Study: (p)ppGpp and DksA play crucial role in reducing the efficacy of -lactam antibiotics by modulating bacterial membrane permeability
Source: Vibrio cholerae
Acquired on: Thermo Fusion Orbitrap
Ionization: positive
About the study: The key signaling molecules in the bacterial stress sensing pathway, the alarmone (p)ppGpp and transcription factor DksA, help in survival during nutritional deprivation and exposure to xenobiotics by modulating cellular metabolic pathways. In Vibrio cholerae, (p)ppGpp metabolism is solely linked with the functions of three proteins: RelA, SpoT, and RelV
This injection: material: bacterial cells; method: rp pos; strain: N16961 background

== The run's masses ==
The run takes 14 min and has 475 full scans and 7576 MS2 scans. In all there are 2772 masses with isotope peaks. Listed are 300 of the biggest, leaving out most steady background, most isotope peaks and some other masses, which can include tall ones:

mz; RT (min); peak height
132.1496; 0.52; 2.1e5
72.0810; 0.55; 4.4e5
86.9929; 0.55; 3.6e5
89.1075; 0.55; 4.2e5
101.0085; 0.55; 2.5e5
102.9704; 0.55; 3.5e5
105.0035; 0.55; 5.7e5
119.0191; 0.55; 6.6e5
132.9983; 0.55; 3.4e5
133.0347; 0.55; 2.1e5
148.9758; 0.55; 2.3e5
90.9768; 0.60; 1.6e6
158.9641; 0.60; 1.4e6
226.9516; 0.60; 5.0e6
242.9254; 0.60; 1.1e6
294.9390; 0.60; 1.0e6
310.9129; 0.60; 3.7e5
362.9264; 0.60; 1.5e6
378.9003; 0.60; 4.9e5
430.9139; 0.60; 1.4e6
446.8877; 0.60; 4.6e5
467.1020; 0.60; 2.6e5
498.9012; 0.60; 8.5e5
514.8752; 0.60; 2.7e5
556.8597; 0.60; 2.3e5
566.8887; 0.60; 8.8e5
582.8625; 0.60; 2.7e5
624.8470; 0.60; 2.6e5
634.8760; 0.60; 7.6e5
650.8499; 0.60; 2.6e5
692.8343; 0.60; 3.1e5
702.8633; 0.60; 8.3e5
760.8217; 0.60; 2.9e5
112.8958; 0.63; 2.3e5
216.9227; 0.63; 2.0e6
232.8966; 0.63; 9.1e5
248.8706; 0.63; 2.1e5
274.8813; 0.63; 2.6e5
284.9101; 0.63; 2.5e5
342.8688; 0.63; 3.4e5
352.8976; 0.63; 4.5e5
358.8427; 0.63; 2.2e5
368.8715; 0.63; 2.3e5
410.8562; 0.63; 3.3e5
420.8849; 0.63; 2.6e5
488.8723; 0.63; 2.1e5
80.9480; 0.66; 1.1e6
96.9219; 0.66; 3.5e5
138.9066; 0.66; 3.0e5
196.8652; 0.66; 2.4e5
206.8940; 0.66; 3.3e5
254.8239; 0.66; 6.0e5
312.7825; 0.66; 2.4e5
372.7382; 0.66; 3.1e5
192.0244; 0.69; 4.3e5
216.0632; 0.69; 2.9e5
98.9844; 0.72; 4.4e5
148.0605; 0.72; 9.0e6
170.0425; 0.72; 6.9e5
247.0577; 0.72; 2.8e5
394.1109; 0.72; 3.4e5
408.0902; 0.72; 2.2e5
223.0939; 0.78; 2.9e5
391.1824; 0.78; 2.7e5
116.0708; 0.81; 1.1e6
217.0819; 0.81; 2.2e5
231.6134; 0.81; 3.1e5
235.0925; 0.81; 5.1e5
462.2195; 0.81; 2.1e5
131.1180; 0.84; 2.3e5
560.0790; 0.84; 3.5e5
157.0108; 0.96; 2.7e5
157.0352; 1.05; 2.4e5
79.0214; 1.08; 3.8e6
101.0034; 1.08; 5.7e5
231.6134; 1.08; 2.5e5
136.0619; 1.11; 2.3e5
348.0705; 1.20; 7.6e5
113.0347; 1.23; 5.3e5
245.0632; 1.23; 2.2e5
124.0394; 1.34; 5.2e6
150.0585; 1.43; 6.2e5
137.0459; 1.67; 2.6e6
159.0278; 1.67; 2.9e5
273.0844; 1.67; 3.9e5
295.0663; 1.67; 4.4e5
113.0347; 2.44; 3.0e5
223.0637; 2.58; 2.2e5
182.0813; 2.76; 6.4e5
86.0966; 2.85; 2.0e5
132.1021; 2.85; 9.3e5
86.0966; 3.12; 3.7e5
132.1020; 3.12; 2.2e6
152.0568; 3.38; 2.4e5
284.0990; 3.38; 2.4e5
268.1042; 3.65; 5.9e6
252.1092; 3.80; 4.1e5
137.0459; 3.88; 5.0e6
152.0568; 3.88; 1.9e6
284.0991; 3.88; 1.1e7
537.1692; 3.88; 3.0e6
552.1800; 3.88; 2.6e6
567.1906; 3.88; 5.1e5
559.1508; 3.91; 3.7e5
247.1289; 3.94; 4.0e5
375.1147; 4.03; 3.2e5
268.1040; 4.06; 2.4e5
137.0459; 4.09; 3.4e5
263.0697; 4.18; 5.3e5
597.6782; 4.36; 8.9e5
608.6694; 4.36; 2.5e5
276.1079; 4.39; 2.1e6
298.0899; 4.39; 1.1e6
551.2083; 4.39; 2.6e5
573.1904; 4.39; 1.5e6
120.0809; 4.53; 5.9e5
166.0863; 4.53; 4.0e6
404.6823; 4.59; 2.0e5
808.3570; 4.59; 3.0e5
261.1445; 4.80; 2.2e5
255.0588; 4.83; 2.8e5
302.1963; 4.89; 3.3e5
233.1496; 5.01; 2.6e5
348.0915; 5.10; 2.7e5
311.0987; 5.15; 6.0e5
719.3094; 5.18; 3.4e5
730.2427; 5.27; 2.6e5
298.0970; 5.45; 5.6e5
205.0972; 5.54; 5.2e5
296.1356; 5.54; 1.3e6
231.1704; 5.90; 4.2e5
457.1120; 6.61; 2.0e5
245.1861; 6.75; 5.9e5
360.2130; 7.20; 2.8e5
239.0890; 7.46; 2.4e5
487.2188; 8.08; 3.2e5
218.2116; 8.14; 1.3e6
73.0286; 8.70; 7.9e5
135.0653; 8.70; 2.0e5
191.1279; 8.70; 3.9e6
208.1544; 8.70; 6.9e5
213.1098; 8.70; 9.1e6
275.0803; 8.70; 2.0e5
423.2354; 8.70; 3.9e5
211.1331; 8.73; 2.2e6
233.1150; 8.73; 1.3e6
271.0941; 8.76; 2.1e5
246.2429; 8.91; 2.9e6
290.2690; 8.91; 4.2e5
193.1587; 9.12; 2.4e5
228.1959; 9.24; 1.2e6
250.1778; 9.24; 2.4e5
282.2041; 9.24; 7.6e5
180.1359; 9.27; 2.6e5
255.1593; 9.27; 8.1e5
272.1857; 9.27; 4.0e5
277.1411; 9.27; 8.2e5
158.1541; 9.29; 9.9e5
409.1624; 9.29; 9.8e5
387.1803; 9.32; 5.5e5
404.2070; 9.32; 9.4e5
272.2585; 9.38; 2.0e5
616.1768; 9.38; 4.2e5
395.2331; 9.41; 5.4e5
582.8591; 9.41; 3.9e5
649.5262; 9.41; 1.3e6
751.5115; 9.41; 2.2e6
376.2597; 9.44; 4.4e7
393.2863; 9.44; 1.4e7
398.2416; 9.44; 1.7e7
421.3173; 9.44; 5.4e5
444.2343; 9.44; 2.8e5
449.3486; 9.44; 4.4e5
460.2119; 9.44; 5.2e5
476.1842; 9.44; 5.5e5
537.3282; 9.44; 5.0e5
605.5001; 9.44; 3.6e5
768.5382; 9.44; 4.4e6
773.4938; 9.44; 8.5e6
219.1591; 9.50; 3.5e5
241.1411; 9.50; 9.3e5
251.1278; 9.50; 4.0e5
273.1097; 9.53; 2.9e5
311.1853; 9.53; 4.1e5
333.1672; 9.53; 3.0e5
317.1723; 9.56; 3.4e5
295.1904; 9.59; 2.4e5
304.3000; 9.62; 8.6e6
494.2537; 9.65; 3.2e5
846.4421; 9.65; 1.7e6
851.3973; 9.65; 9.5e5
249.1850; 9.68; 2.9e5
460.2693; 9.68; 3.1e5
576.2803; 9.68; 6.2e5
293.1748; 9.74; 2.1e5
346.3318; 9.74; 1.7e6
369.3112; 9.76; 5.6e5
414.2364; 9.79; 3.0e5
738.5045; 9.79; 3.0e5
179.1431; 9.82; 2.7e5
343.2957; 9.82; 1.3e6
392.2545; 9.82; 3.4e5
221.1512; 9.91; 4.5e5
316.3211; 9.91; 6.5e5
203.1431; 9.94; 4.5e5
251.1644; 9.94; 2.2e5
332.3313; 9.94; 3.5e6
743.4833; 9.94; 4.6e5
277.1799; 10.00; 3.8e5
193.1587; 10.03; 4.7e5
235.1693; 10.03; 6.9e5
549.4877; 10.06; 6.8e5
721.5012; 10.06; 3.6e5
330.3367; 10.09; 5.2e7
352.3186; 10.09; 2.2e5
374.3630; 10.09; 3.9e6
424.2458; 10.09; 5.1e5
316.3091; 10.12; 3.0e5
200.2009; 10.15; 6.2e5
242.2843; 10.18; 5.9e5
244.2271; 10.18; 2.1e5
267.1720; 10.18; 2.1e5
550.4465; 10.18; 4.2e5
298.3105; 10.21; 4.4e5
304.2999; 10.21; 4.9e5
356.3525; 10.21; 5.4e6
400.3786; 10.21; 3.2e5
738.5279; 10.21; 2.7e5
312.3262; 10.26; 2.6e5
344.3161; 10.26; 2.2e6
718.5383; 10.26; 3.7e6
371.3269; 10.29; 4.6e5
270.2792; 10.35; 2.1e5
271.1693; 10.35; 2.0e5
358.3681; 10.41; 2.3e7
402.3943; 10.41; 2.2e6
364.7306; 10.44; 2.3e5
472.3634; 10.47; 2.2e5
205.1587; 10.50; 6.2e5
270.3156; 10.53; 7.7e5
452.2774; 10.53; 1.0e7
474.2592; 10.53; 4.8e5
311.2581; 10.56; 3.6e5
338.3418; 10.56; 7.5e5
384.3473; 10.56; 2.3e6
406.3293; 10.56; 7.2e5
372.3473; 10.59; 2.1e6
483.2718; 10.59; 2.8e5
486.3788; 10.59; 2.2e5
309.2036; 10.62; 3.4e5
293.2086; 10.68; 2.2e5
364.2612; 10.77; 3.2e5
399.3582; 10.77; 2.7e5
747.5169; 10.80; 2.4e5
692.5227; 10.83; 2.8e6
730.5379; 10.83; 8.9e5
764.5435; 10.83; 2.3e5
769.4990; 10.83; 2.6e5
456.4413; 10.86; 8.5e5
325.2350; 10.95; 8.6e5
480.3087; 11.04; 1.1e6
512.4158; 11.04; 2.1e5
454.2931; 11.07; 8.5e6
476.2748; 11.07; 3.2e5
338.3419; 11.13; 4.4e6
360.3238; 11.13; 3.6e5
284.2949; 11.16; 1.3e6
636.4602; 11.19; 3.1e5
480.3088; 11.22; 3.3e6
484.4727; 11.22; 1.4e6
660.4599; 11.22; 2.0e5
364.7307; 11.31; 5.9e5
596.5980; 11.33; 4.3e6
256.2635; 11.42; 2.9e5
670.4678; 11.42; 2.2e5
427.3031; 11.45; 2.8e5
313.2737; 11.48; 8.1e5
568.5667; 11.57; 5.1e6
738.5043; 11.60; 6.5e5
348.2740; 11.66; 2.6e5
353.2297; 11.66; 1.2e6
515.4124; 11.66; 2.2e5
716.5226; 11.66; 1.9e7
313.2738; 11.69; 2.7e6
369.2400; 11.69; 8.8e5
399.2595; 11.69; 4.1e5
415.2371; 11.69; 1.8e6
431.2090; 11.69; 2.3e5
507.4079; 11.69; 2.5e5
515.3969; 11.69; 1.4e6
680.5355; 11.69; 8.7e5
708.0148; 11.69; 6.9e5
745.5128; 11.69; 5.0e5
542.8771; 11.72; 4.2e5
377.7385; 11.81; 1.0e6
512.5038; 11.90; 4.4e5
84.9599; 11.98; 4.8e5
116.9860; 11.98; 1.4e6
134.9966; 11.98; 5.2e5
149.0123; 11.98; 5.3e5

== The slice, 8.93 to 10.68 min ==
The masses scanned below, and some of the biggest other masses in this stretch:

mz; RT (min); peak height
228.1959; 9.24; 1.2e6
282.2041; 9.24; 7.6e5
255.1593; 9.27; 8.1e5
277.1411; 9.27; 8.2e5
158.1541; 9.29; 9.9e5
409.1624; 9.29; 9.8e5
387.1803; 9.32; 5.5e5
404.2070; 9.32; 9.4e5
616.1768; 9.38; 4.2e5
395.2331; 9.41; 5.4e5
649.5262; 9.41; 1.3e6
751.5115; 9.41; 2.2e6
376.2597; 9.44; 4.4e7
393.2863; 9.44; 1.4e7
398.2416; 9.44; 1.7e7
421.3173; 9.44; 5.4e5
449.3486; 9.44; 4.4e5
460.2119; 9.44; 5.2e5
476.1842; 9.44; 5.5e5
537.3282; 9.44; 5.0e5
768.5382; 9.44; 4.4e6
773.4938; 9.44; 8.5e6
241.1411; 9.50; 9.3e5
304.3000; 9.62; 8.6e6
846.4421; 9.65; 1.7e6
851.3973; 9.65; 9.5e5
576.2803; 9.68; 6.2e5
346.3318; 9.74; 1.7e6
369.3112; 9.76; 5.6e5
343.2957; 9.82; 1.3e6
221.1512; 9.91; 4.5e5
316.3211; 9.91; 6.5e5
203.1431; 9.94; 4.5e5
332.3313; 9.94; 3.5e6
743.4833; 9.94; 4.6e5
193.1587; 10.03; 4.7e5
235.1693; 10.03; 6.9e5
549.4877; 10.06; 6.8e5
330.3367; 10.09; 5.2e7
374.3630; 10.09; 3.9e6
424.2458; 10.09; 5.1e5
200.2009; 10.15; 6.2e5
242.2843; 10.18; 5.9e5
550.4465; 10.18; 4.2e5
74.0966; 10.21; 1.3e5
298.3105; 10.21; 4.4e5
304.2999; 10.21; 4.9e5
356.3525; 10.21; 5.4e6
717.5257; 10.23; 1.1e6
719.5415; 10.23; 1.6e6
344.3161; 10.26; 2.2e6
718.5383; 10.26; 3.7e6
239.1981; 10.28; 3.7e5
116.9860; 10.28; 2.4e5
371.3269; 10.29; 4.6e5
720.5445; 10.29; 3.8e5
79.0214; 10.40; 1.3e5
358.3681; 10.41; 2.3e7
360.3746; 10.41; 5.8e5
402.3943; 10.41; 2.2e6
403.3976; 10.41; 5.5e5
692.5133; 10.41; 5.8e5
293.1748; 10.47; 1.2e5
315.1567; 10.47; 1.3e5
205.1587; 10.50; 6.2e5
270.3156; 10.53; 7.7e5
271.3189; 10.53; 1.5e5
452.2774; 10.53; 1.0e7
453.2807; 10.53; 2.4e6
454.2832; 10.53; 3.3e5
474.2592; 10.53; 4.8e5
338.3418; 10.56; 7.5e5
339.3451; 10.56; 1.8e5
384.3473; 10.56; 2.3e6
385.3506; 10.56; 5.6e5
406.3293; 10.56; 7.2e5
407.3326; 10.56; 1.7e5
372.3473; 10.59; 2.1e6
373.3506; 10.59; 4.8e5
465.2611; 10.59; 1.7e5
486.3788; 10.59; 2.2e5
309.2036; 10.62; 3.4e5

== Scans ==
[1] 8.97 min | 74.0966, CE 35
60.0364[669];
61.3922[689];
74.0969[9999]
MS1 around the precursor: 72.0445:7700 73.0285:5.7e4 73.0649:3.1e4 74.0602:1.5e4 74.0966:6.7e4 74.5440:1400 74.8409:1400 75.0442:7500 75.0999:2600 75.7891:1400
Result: Ion formula probably C4H12N+. This scan alone may not settle the call.

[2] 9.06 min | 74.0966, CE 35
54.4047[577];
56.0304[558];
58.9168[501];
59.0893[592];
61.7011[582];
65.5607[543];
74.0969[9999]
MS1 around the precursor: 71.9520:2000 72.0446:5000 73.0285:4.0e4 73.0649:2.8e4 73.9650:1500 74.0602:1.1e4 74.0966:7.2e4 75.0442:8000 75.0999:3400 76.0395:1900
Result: Ion formula probably C4H12N+.

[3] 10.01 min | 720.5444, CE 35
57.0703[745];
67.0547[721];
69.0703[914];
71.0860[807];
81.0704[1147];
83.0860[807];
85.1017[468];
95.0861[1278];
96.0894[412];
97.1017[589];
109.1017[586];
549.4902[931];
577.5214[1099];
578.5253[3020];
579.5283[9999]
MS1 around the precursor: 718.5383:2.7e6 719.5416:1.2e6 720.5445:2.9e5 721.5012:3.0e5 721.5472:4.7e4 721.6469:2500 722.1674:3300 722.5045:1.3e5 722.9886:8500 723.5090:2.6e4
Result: Precursor loses C2H8NO4P to 579.5283. By mass alone: 109.1017 C8H13+, 97.1017 C7H13+, 95.0861 C7H11+, 83.0860 C6H11+, 81.0704 C6H9+, 71.0860 C5H11+, 69.0703 C5H9+, 67.0547 C5H7+, 57.0703 C4H9+. No confident formula. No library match.

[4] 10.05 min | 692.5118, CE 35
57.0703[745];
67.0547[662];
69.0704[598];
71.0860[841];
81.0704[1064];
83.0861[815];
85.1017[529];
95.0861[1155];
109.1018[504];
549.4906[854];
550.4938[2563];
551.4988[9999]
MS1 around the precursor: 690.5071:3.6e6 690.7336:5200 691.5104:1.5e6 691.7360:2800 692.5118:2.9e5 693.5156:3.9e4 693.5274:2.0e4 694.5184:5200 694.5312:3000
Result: By mass alone: 109.1018 C8H13+, 95.0861 C7H11+, 85.1017 C6H13+, 83.0861 C6H11+, 81.0704 C6H9+, 71.0860 C5H11+, 69.0704 C5H9+, 67.0547 C5H7+, 57.0703 C4H9+. No confident formula. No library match.

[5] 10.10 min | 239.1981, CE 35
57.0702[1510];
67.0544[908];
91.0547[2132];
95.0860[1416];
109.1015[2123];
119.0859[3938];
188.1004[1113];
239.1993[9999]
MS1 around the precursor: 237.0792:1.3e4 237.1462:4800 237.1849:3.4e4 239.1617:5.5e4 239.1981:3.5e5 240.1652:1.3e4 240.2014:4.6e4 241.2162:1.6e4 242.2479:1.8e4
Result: By mass alone: 57.0702 C4H9+. Candidate ion formulas, none certain: C13H28NaO2+, score 0.12. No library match.

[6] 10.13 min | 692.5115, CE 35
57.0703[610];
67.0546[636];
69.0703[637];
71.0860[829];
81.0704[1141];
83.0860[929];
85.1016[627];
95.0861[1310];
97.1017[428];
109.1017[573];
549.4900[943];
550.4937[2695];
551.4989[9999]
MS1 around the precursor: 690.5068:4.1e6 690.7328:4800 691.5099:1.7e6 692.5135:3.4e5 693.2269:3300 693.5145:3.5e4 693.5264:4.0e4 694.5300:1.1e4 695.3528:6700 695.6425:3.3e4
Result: By mass alone: 109.1017 C8H13+, 95.0861 C7H11+, 85.1016 C6H13+, 83.0860 C6H11+, 81.0704 C6H9+, 71.0860 C5H11+, 69.0703 C5H9+, 67.0546 C5H7+, 57.0703 C4H9+. No confident formula. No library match.

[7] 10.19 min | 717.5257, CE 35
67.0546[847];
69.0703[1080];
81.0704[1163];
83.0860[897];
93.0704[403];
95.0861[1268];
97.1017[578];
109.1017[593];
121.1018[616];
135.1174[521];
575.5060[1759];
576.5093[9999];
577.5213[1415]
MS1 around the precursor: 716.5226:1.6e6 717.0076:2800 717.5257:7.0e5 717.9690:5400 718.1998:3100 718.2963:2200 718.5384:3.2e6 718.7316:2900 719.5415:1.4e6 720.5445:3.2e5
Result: Ion formula probably C39H75NO8P+. What was isolated is the M+1 isotope of that ion.

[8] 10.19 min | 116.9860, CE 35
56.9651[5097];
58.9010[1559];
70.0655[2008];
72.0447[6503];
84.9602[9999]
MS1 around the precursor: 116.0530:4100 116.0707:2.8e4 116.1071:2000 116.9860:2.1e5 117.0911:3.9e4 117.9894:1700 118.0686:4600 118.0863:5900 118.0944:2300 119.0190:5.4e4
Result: Likely inorganic or metal-containing ion. This scan alone may not settle the call.

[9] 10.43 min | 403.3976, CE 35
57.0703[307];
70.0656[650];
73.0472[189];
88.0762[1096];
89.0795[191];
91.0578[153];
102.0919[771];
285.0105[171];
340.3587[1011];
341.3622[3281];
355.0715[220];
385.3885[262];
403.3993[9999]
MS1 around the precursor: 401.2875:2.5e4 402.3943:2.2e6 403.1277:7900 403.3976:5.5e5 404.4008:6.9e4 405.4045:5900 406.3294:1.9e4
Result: The ion is C24H52NO3+. Likely class: Organonitrogen compounds. What was isolated is the M+1 isotope of that ion.

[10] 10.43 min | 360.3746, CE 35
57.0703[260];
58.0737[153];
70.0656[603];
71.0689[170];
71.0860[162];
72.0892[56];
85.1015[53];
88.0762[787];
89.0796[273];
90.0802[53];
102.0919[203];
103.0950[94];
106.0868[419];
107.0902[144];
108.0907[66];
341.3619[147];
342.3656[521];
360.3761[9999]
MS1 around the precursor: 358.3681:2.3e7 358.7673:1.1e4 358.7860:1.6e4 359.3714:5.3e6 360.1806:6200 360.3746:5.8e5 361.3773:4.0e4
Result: Ion formula probably C22H48NO2+. What was isolated is the M+2 isotope of that ion.

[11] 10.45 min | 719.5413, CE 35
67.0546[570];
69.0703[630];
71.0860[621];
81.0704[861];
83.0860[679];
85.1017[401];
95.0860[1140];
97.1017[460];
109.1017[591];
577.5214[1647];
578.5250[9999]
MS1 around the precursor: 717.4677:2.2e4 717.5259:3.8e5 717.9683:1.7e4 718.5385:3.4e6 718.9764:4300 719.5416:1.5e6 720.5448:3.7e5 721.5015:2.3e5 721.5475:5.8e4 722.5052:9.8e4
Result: Ion formula probably C39H77NO8P+. What was isolated is the M+1 isotope of that ion.

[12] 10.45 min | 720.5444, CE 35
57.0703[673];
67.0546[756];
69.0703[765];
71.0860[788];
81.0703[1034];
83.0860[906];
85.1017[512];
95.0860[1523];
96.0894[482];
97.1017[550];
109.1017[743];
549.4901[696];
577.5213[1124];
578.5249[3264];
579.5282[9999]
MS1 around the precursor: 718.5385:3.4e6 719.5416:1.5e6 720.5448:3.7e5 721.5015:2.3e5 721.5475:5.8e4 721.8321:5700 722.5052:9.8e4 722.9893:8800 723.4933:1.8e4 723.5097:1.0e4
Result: Precursor loses C2H8NO4P to 579.5282. By mass alone: 109.1017 C8H13+, 97.1017 C7H13+, 95.0860 C7H11+, 85.1017 C6H13+, 83.0860 C6H11+, 81.0703 C6H9+, 71.0860 C5H11+, 69.0703 C5H9+, 67.0546 C5H7+, 57.0703 C4H9+. No confident formula. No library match.

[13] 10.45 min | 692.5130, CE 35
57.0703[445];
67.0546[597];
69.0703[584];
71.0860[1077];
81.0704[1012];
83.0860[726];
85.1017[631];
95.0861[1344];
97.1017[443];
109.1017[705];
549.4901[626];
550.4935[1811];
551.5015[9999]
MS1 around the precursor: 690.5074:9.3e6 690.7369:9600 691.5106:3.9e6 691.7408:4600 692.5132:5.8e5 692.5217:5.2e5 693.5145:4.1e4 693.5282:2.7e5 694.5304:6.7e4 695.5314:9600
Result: By mass alone: 109.1017 C8H13+, 95.0861 C7H11+, 85.1017 C6H13+, 83.0860 C6H11+, 81.0704 C6H9+, 71.0860 C5H11+, 69.0703 C5H9+, 67.0546 C5H7+. No confident formula. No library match.

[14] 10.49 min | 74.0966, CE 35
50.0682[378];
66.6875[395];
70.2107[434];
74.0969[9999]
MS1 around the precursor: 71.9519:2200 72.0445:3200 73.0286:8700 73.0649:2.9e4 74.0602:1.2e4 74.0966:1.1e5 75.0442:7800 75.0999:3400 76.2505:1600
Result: Ion formula probably C4H12N+. This scan alone may not settle the call.

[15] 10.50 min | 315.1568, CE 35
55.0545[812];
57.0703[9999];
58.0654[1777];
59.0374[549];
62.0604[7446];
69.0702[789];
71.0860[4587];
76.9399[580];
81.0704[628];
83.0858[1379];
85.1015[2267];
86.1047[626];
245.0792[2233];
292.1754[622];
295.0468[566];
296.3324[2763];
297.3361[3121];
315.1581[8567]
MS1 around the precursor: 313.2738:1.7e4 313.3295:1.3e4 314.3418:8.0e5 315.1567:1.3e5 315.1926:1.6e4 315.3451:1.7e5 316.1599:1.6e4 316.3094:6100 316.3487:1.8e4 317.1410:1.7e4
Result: Tentatively 2-nonoxycarbonylbenzoic acid, CCCCCCCCCOC(=O)c1ccccc1C(=O)O or a related isomer (C17H24O4, [M+Na]+). Another ion of the same compound would help confirm this. The spectrum may be mixed.
Annotated peaks: m/z 55.0545 C4H7+; m/z 57.0703 C4H9+; m/z 69.0702 C5H9+; m/z 71.0860 C5H11+; m/z 81.0704 C6H9+; m/z 83.0858 C6H11+; m/z 85.1015 C6H13+; m/z 245.0792 C12H14NaO4+ loss of C5H10; m/z 315.1581 precursor

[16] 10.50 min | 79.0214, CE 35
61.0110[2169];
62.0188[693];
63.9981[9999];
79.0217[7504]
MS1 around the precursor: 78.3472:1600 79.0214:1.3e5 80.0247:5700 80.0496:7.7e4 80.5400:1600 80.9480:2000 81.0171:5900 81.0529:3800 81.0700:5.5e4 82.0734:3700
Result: Dimethyl sulfoxide, C[S+](C)[O-]; C2H6OS, [M+H]+. No standard was run.
Annotated peaks: m/z 61.0110 C2H5S+ loss of H2O; m/z 79.0217 precursor
Candidates for C2H6OS [M+H]+, with the chance of each: Dimethyl sulfoxide, C[S+](C)[O-] 0.90; none of these 0.10

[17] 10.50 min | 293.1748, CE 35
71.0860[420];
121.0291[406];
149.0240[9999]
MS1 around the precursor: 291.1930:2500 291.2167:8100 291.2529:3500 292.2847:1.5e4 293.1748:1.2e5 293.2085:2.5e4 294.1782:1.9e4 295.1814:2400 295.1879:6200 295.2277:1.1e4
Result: Comes out with scan 15, and the two masses fit one molecule, C17H24O4, as [M+Na]+ there and [M+H]+ here. So this ion is probably C17H25O4+.
Annotated peaks: m/z 71.0860 C5H11+; m/z 121.0291 C7H5O2+; m/z 149.0240 C8H5O3+
Candidates for C17H24O4 [M+H]+, with the chance of each: monoisononyl phthalate, CC(C)CCCCCCOC(=O)c1ccccc1C(=O)O 0.18; 2-nonoxycarbonylbenzoic acid, CCCCCCCCCOC(=O)c1ccccc1C(=O)O 0.17; none of these 0.65

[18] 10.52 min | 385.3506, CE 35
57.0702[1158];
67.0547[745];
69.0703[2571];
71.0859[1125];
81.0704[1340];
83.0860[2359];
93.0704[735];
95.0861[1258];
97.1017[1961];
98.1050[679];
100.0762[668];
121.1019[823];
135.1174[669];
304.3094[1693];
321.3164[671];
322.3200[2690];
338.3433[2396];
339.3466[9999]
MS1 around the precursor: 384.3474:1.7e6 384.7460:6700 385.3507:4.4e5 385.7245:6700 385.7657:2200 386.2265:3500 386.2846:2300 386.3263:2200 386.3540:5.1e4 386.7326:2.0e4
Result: The ion is C23H46NO3+. What was isolated is the M+1 isotope of that ion.

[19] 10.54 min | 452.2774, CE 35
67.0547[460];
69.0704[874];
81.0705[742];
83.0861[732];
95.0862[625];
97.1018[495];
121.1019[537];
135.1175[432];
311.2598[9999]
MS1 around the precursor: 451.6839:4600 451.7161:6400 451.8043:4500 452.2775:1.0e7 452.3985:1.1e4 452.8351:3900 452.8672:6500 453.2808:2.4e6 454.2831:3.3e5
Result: Lipid: LPE 16:1 (C21H42NO7P, [M+H]+). Double-bond position and branching are not determined.
Annotated peaks: m/z 67.0547 C5H7+; m/z 69.0704 C5H9+; m/z 81.0705 C6H9+; m/z 83.0861 C6H11+; m/z 95.0862 C7H11+; m/z 97.1018 C7H13+; m/z 121.1019 C9H13+; m/z 135.1175 C10H15+; m/z 311.2598 C19H35O3+

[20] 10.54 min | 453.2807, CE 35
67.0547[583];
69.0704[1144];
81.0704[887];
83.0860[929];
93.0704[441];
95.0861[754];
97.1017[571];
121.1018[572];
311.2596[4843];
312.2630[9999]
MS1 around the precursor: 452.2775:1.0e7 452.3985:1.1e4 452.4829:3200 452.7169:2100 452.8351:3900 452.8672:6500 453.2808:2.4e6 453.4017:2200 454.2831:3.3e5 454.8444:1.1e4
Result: The ion is C21H43NO7P+. What was isolated is the M+1 isotope of that ion.

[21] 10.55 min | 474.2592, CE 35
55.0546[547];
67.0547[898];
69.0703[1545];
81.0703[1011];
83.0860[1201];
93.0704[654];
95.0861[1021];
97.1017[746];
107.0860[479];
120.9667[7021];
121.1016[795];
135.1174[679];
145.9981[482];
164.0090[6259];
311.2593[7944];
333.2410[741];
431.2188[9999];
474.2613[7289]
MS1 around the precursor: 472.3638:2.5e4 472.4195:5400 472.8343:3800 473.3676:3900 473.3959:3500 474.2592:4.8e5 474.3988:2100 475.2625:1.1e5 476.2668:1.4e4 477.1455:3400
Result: Elutes with scan 19, and together they fit one molecule, C21H42NO7P, as [M+H]+ there and [M+Na]+ here. Tentatively the lipid LPE 16:1 (C21H42NO7P, [M+Na]+). Another ion of the same compound would help confirm this.
Annotated peaks: m/z 55.0546 C4H7+; m/z 67.0547 C5H7+; m/z 69.0703 C5H9+; m/z 81.0703 C6H9+; m/z 83.0860 C6H11+; m/z 93.0704 C7H9+; m/z 95.0861 C7H11+; m/z 97.1017 C7H13+; m/z 107.0860 C8H11+; m/z 121.1016 C9H13+; m/z 135.1174 C10H15+; m/z 145.9981 C2H6NNaO3P+; m/z 164.0090 C2H8NNaO4P+; m/z 311.2593 C19H35O3+; m/z 333.2410 C19H34NaO3+; m/z 431.2188 C19H37NaO7P+ loss of C2H5N; m/z 474.2613 precursor

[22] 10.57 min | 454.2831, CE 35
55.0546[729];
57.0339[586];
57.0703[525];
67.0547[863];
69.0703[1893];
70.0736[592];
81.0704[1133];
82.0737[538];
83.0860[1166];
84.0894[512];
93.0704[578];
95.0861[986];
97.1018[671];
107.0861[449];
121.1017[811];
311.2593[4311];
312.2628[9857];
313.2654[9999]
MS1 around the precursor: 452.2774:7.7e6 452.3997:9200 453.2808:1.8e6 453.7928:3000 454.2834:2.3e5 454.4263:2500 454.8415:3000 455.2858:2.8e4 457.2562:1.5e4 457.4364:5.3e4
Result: Precursor loses C2H8NO4P to 313.2654. By mass alone: 121.1017 C9H13+, 97.1018 C7H13+, 95.0861 C7H11+, 93.0704 C7H9+, 83.0860 C6H11+, 81.0704 C6H9+, 69.0703 C5H9+, 67.0547 C5H7+, 57.0703 C4H9+, 57.0339 C3H5O+, 55.0546 C4H7+. No confident formula. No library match.

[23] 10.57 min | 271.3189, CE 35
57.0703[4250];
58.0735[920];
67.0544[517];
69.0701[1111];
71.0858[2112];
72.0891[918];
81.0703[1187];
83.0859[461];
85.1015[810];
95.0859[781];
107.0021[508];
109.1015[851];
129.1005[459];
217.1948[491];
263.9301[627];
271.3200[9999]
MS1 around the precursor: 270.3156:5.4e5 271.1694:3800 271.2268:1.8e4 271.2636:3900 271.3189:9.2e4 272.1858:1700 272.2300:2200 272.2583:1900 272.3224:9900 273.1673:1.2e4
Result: The ion is C18H40N+. What was isolated is the M+1 isotope of that ion.

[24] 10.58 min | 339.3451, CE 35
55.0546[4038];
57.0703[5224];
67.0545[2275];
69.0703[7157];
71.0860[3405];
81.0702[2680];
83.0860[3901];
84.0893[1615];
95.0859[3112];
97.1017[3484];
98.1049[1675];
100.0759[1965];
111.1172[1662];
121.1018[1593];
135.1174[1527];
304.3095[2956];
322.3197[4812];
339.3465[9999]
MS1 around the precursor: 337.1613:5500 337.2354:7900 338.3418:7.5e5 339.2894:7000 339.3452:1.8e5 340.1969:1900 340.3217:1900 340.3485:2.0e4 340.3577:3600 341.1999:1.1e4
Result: [M+H]+ of FA 22:1 amide, C22H43NO. What was isolated is the M+1 isotope of that ion.

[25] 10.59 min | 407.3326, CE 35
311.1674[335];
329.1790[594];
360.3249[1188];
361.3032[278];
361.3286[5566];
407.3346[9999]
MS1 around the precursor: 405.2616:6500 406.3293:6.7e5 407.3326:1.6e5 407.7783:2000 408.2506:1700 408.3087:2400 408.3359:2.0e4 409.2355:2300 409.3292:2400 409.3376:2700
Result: The ion is C23H45NNaO3+. What was isolated is the M+1 isotope of that ion.

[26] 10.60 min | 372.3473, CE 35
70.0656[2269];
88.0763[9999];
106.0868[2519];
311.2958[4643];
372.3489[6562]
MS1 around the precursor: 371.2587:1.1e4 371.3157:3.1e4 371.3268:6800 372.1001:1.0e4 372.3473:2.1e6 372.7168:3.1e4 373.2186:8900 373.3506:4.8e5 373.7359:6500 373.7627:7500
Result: Likely formula C22H45NO3 ([M+H]+, ion C22H46NO3+).
Annotated peaks: m/z 70.0656 C4H8N+; m/z 88.0763 C4H10NO+; m/z 106.0868 C4H12NO2+; m/z 311.2958 C20H39O2+ loss of C2H7NO; m/z 372.3489 precursor

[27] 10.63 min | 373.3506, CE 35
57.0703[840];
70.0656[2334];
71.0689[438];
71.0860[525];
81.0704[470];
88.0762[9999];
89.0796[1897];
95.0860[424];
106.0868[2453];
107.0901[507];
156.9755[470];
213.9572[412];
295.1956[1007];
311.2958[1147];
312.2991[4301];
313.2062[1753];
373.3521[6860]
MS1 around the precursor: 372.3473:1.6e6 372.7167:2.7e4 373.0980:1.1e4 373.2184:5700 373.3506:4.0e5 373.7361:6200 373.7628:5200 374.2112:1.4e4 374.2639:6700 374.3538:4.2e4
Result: Likely formula C22H45NO3 ([M+H]+, ion C22H46NO3+). What was isolated is the M+1 isotope of that ion.

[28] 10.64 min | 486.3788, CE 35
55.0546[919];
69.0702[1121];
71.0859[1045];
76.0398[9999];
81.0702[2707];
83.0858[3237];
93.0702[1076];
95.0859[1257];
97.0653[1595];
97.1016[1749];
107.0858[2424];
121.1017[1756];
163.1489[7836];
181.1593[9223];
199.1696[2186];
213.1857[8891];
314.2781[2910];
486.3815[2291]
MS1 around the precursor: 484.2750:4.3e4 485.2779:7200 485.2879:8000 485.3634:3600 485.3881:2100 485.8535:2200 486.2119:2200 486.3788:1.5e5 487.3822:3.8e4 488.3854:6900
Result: Candidate ion formulas, none certain: C27H52NO6+, score 0.89. If C27H52NO6+: assigned ions: 213.1857 C13H25O2+, 199.1696 C12H23O2+, 181.1593 C12H21O+, 163.1489 C12H19+, 121.1017 C9H13+, 107.0858 C8H11+, 97.1016 C7H13+, 97.0653 C6H9O+, 95.0859 C7H11+, 93.0702 C7H9+, 83.0858 C6H11+, 81.0702 C6H9+, 71.0859 C5H11+, 69.0702 C5H9+, 55.0546 C4H7+. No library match.

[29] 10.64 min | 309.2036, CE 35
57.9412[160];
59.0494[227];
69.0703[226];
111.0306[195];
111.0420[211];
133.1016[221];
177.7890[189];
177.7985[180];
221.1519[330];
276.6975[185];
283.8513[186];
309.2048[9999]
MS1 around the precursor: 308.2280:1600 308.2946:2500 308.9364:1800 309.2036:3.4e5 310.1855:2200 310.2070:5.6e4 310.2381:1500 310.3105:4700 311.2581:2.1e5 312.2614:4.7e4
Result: [M+Na]+ of C16H30O4; best candidate, uncertain: 2,2,4-Trimethyl-1,3-pentadienol diisobutyrate, CC(C)C(=O)OCC(C)(C)C(OC(=O)C(C)C)C(C)C.
Annotated peaks: m/z 59.0494 C3H7O+; m/z 69.0703 C5H9+; m/z 111.0420 C4H8NaO2+; m/z 133.1016 C10H13+; m/z 221.1519 C12H22NaO2+ loss of C4H8O2; m/z 309.2048 precursor
Candidates for C16H30O4 [M+Na]+, with the chance of each: 2,2,4-Trimethyl-1,3-pentadienol diisobutyrate, CC(C)C(=O)OCC(C)(C)C(OC(=O)C(C)C)C(C)C 0.62; none of these 0.38

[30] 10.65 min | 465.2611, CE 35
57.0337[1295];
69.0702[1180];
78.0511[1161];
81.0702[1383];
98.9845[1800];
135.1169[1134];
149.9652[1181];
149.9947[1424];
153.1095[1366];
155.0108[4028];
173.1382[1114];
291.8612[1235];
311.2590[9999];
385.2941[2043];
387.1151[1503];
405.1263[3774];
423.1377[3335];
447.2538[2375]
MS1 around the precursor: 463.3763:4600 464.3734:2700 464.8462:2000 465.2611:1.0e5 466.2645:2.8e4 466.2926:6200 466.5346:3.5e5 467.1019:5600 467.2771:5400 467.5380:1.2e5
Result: Likely the lipid LPG 16:1 (C22H43O9P, [M+H-H2O]+). Another ion of the same compound would help confirm this.
Annotated peaks: m/z 57.0337 C3H5O+; m/z 69.0702 C5H9+; m/z 81.0702 C6H9+; m/z 98.9845 H4O4P+; m/z 135.1169 C10H15+; m/z 155.0108 C3H8O5P+; m/z 311.2590 C19H35O3+; m/z 447.2538 C22H40O7P+ loss of H2O

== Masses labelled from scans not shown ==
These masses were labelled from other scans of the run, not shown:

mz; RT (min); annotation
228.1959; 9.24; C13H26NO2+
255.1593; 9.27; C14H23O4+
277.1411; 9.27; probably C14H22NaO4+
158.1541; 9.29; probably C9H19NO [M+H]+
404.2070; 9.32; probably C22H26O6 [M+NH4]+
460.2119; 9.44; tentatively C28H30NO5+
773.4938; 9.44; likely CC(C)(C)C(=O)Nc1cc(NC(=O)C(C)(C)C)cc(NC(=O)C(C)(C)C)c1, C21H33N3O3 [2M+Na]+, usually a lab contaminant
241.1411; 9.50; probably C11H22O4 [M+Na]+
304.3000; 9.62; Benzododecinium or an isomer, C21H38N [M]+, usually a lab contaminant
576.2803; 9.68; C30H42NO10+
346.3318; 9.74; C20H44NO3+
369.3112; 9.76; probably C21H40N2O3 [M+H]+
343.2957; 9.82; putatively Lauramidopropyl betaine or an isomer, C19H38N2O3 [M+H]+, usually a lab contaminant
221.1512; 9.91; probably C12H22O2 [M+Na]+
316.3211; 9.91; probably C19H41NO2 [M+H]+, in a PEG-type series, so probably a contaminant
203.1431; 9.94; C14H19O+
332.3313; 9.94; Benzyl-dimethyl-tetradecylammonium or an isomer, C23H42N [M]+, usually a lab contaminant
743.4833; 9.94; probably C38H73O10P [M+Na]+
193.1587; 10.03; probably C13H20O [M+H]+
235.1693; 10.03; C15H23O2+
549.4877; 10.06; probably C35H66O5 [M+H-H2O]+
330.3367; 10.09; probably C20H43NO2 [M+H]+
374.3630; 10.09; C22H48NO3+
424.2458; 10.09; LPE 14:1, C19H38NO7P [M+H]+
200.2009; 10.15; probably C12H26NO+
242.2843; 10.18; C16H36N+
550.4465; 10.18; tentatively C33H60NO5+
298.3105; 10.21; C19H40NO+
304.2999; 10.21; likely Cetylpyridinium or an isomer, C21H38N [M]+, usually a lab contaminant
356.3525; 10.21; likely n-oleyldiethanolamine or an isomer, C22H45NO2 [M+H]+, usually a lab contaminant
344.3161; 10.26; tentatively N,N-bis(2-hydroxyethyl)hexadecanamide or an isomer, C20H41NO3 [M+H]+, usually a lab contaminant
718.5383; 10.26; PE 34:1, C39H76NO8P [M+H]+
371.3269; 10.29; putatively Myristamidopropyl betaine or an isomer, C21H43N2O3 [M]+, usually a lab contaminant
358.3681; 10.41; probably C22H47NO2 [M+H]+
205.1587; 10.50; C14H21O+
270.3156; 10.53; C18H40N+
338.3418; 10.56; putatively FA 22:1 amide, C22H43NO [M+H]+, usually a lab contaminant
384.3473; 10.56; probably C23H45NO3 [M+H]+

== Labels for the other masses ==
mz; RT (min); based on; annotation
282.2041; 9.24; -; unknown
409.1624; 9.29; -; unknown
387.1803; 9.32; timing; probably [M+H]+ of the molecule that gives 404.2070 (C22H26O6)
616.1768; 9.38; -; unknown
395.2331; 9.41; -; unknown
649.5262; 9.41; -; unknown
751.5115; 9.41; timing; probably [2M+H]+ of the molecule that gives 773.4938 (C21H33N3O3), usually a lab contaminant
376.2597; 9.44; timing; probably [M+H]+ of the molecule that gives 773.4938 (C21H33N3O3), usually a lab contaminant
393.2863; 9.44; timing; probably [M+NH4]+ of the molecule that gives 773.4938 (C21H33N3O3), usually a lab contaminant
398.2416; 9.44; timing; probably [M+Na]+ of the molecule that gives 773.4938 (C21H33N3O3), usually a lab contaminant
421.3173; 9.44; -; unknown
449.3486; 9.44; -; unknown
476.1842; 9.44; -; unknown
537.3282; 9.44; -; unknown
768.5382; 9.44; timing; probably [2M+NH4]+ of the molecule that gives 773.4938 (C21H33N3O3), usually a lab contaminant
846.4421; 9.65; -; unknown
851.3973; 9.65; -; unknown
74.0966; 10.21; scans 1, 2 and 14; tentatively C4H12N+
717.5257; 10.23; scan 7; perhaps an isotope peak of C39H75NO8P+
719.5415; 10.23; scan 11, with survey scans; probably an isotope peak of 718.5383
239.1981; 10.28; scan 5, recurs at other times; unknown (perhaps background, or a peak's tail)
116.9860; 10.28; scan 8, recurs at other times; probably an inorganic or metal-containing ion (perhaps background, or a peak's tail)
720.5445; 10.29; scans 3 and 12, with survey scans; probably an isotope peak of 718.5383
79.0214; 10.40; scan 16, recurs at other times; Dimethyl sulfoxide, C2H6OS [M+H]+, usually a lab contaminant (perhaps background, or a peak's tail)
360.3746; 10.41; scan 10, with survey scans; probably an isotope peak of 358.3681
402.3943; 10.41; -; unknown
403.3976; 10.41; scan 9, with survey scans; probably an isotope peak of 402.3943
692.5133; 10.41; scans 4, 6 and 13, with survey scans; probably an isotope peak of 690.5071
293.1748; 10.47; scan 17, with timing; probably [M+H]+ of the molecule that gives 315.1567 (tentatively 2-nonoxycarbonylbenzoic acid or an isomer), usually a lab contaminant
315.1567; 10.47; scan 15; tentatively 2-nonoxycarbonylbenzoic acid or an isomer, C17H24O4 [M+Na]+ (the spectrum may be mixed), usually a lab contaminant
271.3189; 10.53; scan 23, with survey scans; probably an isotope peak of 270.3156
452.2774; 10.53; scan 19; LPE 16:1, C21H42NO7P [M+H]+
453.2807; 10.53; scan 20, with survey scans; probably an isotope peak of 452.2774
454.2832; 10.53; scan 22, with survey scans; probably an isotope peak of 452.2774
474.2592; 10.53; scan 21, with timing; probably [M+Na]+ of the molecule that gives 452.2774 (LPE 16:1)
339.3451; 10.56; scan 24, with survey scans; probably an isotope peak of 338.3418
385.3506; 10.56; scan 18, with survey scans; probably an isotope peak of 384.3473
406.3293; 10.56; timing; probably [M+Na]+ of the molecule that gives 384.3473 (C23H45NO3)
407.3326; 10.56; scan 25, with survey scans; probably an isotope peak of 406.3293
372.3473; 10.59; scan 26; probably C22H45NO3 [M+H]+
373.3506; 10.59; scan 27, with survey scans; probably an isotope peak of 372.3473
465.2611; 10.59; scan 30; likely LPG 16:1, C22H43O9P [M+H-H2O]+
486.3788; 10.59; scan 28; unknown
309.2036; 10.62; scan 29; tentatively 2,2,4-Trimethyl-1,3-pentadienol diisobutyrate, C16H30O4 [M+Na]+, usually a lab contaminant

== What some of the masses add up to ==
- At 9.32 min, 2 masses probably come from one molecule, C22H26O6: 404.2070 [M+NH4]+ and 387.1803 [M+H]+.
- At 9.44 min, 6 masses probably come from one molecule, likely CC(C)(C)C(=O)Nc1cc(NC(=O)C(C)(C)C)cc(NC(=O)C(C)(C)C)c1 (C21H33N3O3), usually a lab contaminant: 773.4938 [2M+Na]+, 376.2597 [M+H]+, 398.2416 [M+Na]+, 393.2863 [M+NH4]+, 751.5115 [2M+H]+ and 768.5382 [2M+NH4]+.
- At 10.47 min, 2 masses probably come from one molecule, tentatively 2-nonoxycarbonylbenzoic acid or an isomer (C17H24O4), usually a lab contaminant: 315.1567 [M+Na]+ and 293.1748 [M+H]+.
- At 10.53 min, 2 masses probably come from one molecule, LPE 16:1 (C21H42NO7P): 452.2774 [M+H]+ and 474.2592 [M+Na]+.
- At 10.56 min, 2 masses probably come from one molecule, C23H45NO3: 384.3473 [M+H]+ and 406.3293 [M+Na]+.